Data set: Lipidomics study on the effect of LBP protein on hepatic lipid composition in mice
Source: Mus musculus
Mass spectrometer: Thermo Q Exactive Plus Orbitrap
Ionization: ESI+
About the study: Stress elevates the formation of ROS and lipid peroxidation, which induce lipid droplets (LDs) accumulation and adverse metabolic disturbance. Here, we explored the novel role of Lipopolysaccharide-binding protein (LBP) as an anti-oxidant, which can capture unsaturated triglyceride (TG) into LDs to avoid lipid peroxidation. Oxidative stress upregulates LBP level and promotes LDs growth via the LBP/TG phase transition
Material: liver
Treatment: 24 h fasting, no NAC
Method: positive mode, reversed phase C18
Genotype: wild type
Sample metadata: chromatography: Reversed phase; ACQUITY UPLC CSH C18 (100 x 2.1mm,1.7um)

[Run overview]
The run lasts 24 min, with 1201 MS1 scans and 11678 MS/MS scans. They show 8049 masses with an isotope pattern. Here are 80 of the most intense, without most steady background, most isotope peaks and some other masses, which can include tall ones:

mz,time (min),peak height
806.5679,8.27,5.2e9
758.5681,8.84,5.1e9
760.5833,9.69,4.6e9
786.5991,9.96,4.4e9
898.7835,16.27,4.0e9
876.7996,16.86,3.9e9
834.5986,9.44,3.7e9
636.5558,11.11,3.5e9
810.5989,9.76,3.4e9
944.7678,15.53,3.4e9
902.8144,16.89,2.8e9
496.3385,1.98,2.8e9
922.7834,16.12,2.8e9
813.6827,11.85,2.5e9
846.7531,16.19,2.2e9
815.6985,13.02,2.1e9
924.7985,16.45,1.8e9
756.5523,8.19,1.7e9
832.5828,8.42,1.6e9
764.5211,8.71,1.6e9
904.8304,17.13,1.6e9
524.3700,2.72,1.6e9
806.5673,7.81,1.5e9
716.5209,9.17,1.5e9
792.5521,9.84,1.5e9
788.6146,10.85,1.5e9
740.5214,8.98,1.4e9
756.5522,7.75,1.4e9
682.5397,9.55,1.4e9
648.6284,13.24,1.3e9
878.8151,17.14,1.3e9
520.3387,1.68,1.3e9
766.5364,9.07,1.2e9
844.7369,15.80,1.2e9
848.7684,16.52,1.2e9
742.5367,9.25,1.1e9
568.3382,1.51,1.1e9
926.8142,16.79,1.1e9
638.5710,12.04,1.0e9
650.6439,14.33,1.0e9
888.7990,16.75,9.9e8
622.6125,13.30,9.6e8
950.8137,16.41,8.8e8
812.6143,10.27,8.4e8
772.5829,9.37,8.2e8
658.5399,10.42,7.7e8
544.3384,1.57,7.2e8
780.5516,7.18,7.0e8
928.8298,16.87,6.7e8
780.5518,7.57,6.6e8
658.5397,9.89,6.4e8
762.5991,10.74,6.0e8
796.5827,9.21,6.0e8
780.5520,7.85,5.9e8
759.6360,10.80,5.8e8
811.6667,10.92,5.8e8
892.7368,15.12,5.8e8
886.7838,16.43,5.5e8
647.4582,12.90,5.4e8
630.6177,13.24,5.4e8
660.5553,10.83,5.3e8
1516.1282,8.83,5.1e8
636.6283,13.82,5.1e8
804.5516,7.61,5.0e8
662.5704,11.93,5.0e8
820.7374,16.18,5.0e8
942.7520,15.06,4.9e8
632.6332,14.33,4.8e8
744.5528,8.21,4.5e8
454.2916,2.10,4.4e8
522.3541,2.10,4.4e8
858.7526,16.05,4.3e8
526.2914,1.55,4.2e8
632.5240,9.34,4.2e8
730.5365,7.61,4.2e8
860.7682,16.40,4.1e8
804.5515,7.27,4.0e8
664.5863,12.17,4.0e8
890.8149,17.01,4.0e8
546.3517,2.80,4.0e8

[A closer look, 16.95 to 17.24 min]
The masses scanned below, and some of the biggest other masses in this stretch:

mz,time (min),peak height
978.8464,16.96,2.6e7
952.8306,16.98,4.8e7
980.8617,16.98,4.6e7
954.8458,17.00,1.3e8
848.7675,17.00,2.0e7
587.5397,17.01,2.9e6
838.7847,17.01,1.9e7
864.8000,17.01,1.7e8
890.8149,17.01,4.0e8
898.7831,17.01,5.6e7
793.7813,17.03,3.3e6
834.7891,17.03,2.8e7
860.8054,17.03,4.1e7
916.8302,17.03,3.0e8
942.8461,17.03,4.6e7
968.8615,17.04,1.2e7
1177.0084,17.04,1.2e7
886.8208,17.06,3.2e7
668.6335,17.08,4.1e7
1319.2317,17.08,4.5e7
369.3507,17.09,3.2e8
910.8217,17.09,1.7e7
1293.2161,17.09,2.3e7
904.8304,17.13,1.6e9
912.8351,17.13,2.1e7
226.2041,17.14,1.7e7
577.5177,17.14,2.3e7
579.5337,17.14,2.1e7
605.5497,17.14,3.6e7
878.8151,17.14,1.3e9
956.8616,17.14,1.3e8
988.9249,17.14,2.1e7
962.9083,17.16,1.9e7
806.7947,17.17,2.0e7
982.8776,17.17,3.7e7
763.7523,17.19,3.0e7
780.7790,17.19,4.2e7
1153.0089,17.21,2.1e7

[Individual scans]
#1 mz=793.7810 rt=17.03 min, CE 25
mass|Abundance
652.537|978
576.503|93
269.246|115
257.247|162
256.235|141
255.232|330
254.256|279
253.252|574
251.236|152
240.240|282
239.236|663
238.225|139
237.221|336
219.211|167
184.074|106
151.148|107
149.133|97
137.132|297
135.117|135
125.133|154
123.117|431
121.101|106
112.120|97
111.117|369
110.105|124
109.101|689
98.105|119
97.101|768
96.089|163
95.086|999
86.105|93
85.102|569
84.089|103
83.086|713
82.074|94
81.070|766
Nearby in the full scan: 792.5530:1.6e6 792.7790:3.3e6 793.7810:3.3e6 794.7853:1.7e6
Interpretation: By mass alone: 151.148 C11H19+, 149.133 C11H17+, 137.132 C10H17+, 135.117 C10H15+, 125.133 C9H17+, 123.117 C9H15+, 121.101 C9H13+, 111.117 C8H15+, 109.101 C8H13+, 97.101 C7H13+, 95.086 C7H11+, 85.102 C6H13+, 83.086 C6H11+, 81.070 C6H9+. Formula: undetermined. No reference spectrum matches.

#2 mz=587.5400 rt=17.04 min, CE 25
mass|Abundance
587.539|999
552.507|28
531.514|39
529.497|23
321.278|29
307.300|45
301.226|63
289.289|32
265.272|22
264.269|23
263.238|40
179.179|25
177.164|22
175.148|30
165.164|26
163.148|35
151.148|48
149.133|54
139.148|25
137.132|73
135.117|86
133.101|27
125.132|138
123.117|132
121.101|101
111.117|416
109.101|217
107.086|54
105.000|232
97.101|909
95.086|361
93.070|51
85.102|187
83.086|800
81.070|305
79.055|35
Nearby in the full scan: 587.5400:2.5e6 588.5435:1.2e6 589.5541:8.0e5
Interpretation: Candidate ion formulas, none certain: C39H71O3+, score 0.71. The first would be C39H70O3 as [M+H]+. If C39H71O3+: fragment formulas: 531.514 C36H67O2+, 307.300 C21H39O+, 263.238 C18H31O+, 151.148 C11H19+, 149.133 C11H17+, 137.132 C10H17+, 135.117 C10H15+, 125.132 C9H17+, 123.117 C9H15+, 121.101 C9H13+, 111.117 C8H15+, 109.101 C8H13+, 107.086 C8H11+, 97.101 C7H13+, 95.086 C7H11+, 93.070 C7H9+, 85.102 C6H13+, 83.086 C6H11+, 81.070 C6H9+. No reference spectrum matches.

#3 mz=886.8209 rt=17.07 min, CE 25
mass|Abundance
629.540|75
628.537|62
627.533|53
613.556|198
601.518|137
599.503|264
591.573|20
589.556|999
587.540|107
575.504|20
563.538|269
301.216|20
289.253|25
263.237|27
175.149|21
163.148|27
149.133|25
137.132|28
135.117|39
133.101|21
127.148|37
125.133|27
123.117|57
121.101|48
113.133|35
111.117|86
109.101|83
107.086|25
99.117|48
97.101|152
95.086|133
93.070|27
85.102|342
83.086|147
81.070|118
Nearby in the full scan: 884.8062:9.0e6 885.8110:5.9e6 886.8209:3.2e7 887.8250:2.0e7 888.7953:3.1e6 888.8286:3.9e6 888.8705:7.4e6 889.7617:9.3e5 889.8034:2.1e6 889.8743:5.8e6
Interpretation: Tentative composition C57H108NO5+.
Assigned peaks:
  81.070: C6H9+
  83.086: C6H11+
  85.102: C6H13+
  95.086: C7H11+
  97.101: C7H13+
  99.117: C7H15+
  109.101: C8H13+
  111.117: C8H15+
  121.101: C9H13+
  123.117: C9H15+
  563.538: C37H71O3+
  587.540: C39H71O3+
  589.556: C39H73O3+
  601.518: C39H69O4+
  613.556: C41H73O3+

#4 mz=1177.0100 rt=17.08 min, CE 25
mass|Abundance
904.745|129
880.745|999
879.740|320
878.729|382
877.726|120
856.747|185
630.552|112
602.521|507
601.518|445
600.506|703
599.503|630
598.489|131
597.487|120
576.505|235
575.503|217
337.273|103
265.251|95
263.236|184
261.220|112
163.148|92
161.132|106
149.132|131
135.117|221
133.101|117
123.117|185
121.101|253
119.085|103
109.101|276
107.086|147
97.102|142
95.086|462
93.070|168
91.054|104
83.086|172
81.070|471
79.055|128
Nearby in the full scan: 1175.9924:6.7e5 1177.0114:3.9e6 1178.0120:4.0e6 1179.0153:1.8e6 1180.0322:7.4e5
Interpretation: By mass alone: 149.132 C11H17+, 135.117 C10H15+, 133.101 C10H13+, 123.117 C9H15+, 121.101 C9H13+, 119.085 C9H11+, 109.101 C8H13+, 107.086 C8H11+, 97.102 C7H13+, 95.086 C7H11+, 93.070 C7H9+, 91.054 C7H7+, 83.086 C6H11+, 81.070 C6H9+, 79.055 C6H7+. Formula: undetermined. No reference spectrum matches.

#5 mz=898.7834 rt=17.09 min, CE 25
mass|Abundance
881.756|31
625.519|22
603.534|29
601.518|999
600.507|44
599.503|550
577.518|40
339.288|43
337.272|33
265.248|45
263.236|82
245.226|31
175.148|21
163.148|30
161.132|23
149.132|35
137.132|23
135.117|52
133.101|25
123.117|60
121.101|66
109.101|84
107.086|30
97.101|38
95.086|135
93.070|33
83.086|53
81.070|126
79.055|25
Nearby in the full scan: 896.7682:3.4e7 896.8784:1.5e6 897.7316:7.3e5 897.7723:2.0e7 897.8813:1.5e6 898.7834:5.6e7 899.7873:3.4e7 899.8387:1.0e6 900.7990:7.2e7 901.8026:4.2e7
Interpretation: [M+NH4]+ of TG 54:5, C57H100O6 (rule-based lipid annotation). Sum composition; the individual chains are not resolved.
Assigned peaks:
  81.070: C6H9+
  83.086: C6H11+
  95.086: C7H11+
  109.101: C8H13+
  121.101: C9H13+
  123.117: C9H15+
  135.117: C10H15+
  263.236: C18H31O+
  577.518: C37H69O4+
  599.503: C39H67O4+
  601.518: C39H69O4+

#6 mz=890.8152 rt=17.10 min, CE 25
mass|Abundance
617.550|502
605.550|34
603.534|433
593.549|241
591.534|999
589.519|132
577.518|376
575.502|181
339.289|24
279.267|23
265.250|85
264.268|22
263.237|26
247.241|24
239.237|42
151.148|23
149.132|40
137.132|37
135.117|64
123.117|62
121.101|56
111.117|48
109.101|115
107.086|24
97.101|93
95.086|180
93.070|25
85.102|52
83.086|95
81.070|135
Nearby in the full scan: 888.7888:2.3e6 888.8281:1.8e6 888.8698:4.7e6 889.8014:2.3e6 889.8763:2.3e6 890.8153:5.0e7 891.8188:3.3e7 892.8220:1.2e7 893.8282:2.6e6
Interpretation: Level 3: TG 53:2 | C56H104O6 | [M+NH4]+.
Assigned peaks:
  81.070: C6H9+
  83.086: C6H11+
  85.102: C6H13+
  95.086: C7H11+
  97.101: C7H13+
  109.101: C8H13+
  111.117: C8H15+
  121.101: C9H13+
  123.117: C9H15+
  135.117: C10H15+
  239.237: C16H31O+
  575.502: C37H67O4+
  577.518: C37H69O4+
  589.519: C38H69O4+
  591.534: C38H71O4+
  593.549: C38H73O4+
  603.534: C39H71O4+
  617.550: C40H73O4+

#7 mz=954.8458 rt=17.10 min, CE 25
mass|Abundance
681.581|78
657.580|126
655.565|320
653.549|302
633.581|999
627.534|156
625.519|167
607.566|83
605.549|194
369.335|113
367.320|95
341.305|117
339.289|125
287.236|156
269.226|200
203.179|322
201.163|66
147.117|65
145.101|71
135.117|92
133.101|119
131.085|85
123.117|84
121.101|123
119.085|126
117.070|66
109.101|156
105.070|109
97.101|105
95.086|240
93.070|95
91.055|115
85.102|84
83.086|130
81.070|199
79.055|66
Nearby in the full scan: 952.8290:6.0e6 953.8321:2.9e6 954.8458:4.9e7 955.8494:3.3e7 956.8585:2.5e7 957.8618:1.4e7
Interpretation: triacylglycerol; TG 58:5; C61H108O6; [M+NH4]+.
Assigned peaks:
  79.055: C6H7+
  81.070: C6H9+
  83.086: C6H11+
  85.102: C6H13+
  91.055: C7H7+
  93.070: C7H9+
  95.086: C7H11+
  97.101: C7H13+
  105.070: C8H9+
  109.101: C8H13+
  117.070: C9H9+
  119.085: C9H11+
  121.101: C9H13+
  123.117: C9H15+
  131.085: C10H11+
  133.101: C10H13+
  135.117: C10H15+
  145.101: C11H13+
  147.117: C11H15+
  201.163: C15H21+
  203.179: C15H23+
  269.226: C20H29+
  287.236: C20H31O+
  339.289: C21H39O3+
  341.305: C21H41O3+
  367.320: C23H43O3+
  605.549: C39H73O4+
  607.566: C39H75O4+
  625.519: C41H69O4+
  627.534: C41H71O4+
  633.581: C41H77O4+
  653.549: C43H73O4+
  655.565: C43H75O4+
  657.580: C43H77O4+
  681.581: C45H77O4+

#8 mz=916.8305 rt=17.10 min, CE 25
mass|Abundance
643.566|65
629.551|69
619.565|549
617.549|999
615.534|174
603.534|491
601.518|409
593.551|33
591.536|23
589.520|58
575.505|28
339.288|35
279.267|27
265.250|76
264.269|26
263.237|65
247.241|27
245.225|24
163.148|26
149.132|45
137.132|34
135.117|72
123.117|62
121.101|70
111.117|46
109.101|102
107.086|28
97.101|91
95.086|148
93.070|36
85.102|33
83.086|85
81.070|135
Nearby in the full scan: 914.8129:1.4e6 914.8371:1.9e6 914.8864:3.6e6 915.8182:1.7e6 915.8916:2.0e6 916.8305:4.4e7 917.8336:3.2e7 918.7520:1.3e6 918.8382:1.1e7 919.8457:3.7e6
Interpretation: Lipid: TG 55:3 (C58H106O6, [M+NH4]+).
Assigned peaks:
  81.070: C6H9+
  83.086: C6H11+
  95.086: C7H11+
  97.101: C7H13+
  109.101: C8H13+
  111.117: C8H15+
  121.101: C9H13+
  123.117: C9H15+
  135.117: C10H15+
  149.132: C11H17+
  263.237: C18H31O+
  589.520: C38H69O4+
  601.518: C39H69O4+
  603.534: C39H71O4+
  615.534: C40H71O4+
  617.549: C40H73O4+
  619.565: C40H75O4+
  629.551: C41H73O4+
  643.566: C42H75O4+

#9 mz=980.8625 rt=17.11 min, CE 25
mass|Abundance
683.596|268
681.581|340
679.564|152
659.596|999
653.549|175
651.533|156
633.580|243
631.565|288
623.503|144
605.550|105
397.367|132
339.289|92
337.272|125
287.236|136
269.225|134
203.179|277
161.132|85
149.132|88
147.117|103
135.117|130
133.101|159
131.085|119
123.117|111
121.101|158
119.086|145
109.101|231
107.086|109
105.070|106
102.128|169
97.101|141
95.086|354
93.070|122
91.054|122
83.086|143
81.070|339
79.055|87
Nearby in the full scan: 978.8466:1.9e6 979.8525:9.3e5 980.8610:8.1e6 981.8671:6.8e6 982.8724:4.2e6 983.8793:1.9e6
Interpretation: Tentative composition C63H114NO6+.
Assigned peaks:
  79.055: C6H7+
  81.070: C6H9+
  83.086: C6H11+
  91.054: C7H7+
  93.070: C7H9+
  95.086: C7H11+
  97.101: C7H13+
  105.070: C8H9+
  107.086: C8H11+
  109.101: C8H13+
  119.086: C9H11+
  121.101: C9H13+
  123.117: C9H15+
  131.085: C10H11+
  133.101: C10H13+
  135.117: C10H15+
  147.117: C11H15+
  149.132: C11H17+
  161.132: C12H17+
  203.179: C15H23+
  339.289: C21H39O3+
  397.367: C25H49O3+
  605.550: C39H73O4+
  623.503: C41H67O4+
  631.565: C41H75O4+
  633.580: C41H77O4+
  651.533: C43H71O4+
  653.549: C43H73O4+
  659.596: C43H79O4+
  679.564: C45H75O4+
  681.581: C45H77O4+
  683.596: C45H79O4+

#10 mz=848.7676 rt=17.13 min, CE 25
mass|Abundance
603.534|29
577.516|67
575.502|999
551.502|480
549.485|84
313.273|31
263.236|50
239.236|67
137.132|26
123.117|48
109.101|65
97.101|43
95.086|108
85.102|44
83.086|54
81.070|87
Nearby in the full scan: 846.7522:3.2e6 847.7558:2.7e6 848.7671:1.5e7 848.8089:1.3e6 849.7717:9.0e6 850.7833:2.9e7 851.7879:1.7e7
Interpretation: Lipid: TG 50:2 (C53H98O6, [M+NH4]+). Sum composition; the individual chains are not resolved.
Assigned peaks:
  81.070: C6H9+
  83.086: C6H11+
  85.102: C6H13+
  95.086: C7H11+
  97.101: C7H13+
  109.101: C8H13+
  123.117: C9H15+
  263.236: C18H31O+
  575.502: C37H67O4+

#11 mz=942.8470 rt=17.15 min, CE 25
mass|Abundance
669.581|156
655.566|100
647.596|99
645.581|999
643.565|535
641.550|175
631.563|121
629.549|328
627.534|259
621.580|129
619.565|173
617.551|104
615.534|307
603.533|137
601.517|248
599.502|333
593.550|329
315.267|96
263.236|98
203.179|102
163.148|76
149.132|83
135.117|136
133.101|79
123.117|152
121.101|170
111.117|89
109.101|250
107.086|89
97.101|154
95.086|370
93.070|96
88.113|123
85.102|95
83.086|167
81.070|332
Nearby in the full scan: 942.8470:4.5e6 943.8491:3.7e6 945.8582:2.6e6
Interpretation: The ion is C60H112NO6+. Class: Glycerolipids.
Assigned peaks:
  81.070: C6H9+
  83.086: C6H11+
  85.102: C6H13+
  93.070: C7H9+
  95.086: C7H11+
  97.101: C7H13+
  107.086: C8H11+
  109.101: C8H13+
  111.117: C8H15+
  121.101: C9H13+
  123.117: C9H15+
  133.101: C10H13+
  135.117: C10H15+
  149.132: C11H17+
  163.148: C12H19+
  203.179: C15H23+
  315.267: C22H35O+
  593.550: C38H73O4+
  599.502: C39H67O4+
  601.517: C39H69O4+
  603.533: C39H71O4+
  615.534: C40H71O4+
  617.551: C40H73O4+
  619.565: C40H75O4+
  627.534: C41H71O4+
  629.549: C41H73O4+
  641.550: C42H73O4+
  643.565: C42H75O4+
  645.581: C42H77O4+
  647.596: C42H79O4+
  655.566: C43H75O4+
  669.581: C44H77O4+

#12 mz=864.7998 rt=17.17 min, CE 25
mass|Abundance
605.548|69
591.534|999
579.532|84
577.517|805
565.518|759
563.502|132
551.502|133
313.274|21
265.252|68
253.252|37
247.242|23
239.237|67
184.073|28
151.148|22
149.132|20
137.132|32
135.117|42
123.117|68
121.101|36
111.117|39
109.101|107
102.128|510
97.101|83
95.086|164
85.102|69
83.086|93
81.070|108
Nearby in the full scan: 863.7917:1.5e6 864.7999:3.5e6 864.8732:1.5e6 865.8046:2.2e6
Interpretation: The ion is C54H106NO6+.
Assigned peaks:
  81.070: C6H9+
  83.086: C6H11+
  85.102: C6H13+
  95.086: C7H11+
  97.101: C7H13+
  109.101: C8H13+
  123.117: C9H15+
  135.117: C10H15+
  239.237: C16H31O+
  265.252: C18H33O+
  551.502: C35H67O4+
  563.502: C36H67O4+
  565.518: C36H69O4+
  577.517: C37H69O4+
  591.534: C38H71O4+

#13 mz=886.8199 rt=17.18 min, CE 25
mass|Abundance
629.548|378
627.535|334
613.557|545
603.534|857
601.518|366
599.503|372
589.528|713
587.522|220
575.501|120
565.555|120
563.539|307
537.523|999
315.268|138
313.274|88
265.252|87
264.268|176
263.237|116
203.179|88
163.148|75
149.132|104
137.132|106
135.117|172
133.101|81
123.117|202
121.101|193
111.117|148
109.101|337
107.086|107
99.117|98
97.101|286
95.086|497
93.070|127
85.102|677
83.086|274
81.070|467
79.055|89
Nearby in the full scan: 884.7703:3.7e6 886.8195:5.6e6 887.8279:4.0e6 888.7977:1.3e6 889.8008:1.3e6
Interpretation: C57H108NO5+; most likely C57H104O5 as [M+NH4]+. No structure assigned.
Assigned peaks:
  79.055: C6H7+
  81.070: C6H9+
  83.086: C6H11+
  85.102: C6H13+
  93.070: C7H9+
  95.086: C7H11+
  97.101: C7H13+
  99.117: C7H15+
  107.086: C8H11+
  109.101: C8H13+
  111.117: C8H15+
  121.101: C9H13+
  123.117: C9H15+
  133.101: C10H13+
  135.117: C10H15+
  137.132: C10H17+
  149.132: C11H17+
  163.148: C12H19+
  203.179: C15H23+
  263.237: C18H31O+
  264.268: C18H34N+
  265.252: C18H33O+
  313.274: C19H37O3+
  315.268: C22H35O+
  537.523: C35H69O3+
  563.539: C37H71O3+
  565.555: C37H73O3+
  601.518: C39H69O4+
  603.534: C39H71O4+
  613.557: C41H73O3+

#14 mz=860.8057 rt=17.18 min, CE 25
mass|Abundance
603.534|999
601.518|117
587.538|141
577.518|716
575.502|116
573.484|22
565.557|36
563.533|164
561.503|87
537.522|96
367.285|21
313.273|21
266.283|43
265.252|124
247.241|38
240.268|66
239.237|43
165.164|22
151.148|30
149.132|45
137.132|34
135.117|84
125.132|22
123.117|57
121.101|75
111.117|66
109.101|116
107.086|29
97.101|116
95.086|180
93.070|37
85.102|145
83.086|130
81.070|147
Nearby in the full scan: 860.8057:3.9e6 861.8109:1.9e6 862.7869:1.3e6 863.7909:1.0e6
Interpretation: C55H106NO5+; most likely C55H102O5 as [M+NH4]+. No structure assigned.
Assigned peaks:
  81.070: C6H9+
  83.086: C6H11+
  85.102: C6H13+
  95.086: C7H11+
  97.101: C7H13+
  109.101: C8H13+
  111.117: C8H15+
  121.101: C9H13+
  123.117: C9H15+
  135.117: C10H15+
  149.132: C11H17+
  239.237: C16H31O+
  577.518: C37H69O4+
  603.534: C39H71O4+

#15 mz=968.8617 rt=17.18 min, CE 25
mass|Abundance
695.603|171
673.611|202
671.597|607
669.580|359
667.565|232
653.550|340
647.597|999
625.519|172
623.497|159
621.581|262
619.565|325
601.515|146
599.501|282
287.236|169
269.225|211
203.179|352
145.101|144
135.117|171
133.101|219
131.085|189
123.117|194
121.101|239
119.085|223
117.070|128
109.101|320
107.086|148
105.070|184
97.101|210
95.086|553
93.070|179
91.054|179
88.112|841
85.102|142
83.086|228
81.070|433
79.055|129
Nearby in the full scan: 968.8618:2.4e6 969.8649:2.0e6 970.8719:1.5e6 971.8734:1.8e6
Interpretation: The ion is C62H114NO6+. Class: Glycerolipids.
Assigned peaks:
  79.055: C6H7+
  81.070: C6H9+
  83.086: C6H11+
  85.102: C6H13+
  91.054: C7H7+
  93.070: C7H9+
  95.086: C7H11+
  97.101: C7H13+
  105.070: C8H9+
  107.086: C8H11+
  109.101: C8H13+
  117.070: C9H9+
  119.085: C9H11+
  121.101: C9H13+
  123.117: C9H15+
  131.085: C10H11+
  133.101: C10H13+
  135.117: C10H15+
  145.101: C11H13+
  203.179: C15H23+
  619.565: C40H75O4+
  621.581: C40H77O4+
  625.519: C41H69O4+
  647.597: C42H79O4+
  653.550: C43H73O4+
  667.565: C44H75O4+
  669.580: C44H77O4+
  671.597: C44H79O4+
  673.611: C44H81O4+

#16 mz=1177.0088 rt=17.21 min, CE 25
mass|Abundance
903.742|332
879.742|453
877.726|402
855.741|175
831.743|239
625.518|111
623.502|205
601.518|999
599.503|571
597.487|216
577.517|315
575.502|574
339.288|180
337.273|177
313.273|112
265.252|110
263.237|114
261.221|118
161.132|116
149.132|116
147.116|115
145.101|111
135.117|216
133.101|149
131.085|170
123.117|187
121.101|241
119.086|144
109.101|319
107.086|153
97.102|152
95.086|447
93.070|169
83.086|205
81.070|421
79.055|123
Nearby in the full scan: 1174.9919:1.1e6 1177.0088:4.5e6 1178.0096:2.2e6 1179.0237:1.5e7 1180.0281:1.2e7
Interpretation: Tentative composition C73H135NNaO8+. This ion alone may not settle the call.
Assigned peaks:
  79.055: C6H7+
  81.070: C6H9+
  83.086: C6H11+
  93.070: C7H9+
  95.086: C7H11+
  97.102: C7H13+
  107.086: C8H11+
  109.101: C8H13+
  119.086: C9H11+
  121.101: C9H13+
  123.117: C9H15+
  131.085: C10H11+
  133.101: C10H13+
  135.117: C10H15+
  145.101: C11H13+
  147.116: C11H15+
  149.132: C11H17+
  161.132: C12H17+
  261.221: C18H29O+
  263.237: C18H31O+
  265.252: C18H33O+
  313.273: C19H37O3+
  339.288: C19H40NaO3+
  855.741: C53H100NaO6+
  877.726: C55H98NaO6+
  903.742: C57H100NaO6+

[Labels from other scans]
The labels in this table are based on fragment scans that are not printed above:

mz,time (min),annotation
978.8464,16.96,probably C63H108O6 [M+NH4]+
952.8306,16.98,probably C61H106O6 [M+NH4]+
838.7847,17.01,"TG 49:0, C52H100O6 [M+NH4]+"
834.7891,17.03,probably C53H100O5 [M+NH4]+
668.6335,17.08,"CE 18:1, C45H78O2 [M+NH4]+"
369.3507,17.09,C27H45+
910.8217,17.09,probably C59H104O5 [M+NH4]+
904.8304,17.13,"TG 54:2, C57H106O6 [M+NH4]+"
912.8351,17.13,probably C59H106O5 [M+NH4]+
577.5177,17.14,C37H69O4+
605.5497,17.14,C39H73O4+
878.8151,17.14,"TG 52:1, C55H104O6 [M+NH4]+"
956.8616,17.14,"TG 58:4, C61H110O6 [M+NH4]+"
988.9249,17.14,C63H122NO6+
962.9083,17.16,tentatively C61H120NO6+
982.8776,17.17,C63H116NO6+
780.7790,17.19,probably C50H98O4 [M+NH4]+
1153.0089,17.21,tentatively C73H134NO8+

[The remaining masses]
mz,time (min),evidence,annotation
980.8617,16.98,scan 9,tentatively C63H114NO6+
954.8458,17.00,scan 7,"TG 58:5, C61H108O6 [M+NH4]+"
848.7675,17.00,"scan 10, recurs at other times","TG 50:2, C53H98O6 [M+NH4]+ (perhaps background, or a peak's tail)"
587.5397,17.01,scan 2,not assigned
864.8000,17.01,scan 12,C54H106NO6+
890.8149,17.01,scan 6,"TG 53:2, C56H104O6 [M+NH4]+"
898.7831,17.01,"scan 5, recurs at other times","TG 54:5, C57H100O6 [M+NH4]+ (perhaps background, or a peak's tail)"
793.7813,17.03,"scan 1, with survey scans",probably an isotope peak of 792.7786
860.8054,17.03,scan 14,probably C55H102O5 [M+NH4]+
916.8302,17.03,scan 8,"TG 55:3, C58H106O6 [M+NH4]+"
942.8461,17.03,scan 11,C60H112NO6+
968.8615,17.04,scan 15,C62H114NO6+
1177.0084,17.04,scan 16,tentatively C73H135NNaO8+
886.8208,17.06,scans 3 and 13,probably C57H104O5 [M+NH4]+
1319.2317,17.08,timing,probably [2M+NH4]+ of the molecule that gives 668.6335 (CE 18:1)
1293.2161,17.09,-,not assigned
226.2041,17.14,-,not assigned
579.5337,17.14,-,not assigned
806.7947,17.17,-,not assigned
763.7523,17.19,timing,probably [M+H]+ of the molecule that gives 780.7790 (C50H98O4)

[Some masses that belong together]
- At 17.08 min, 2 masses probably come from one molecule, CE 18:1 (C45H78O2): 668.6335 [M+NH4]+ and 1319.2317 [2M+NH4]+.
- At 17.19 min, 2 masses probably come from one molecule, C50H98O4: 780.7790 [M+NH4]+ and 763.7523 [M+H]+.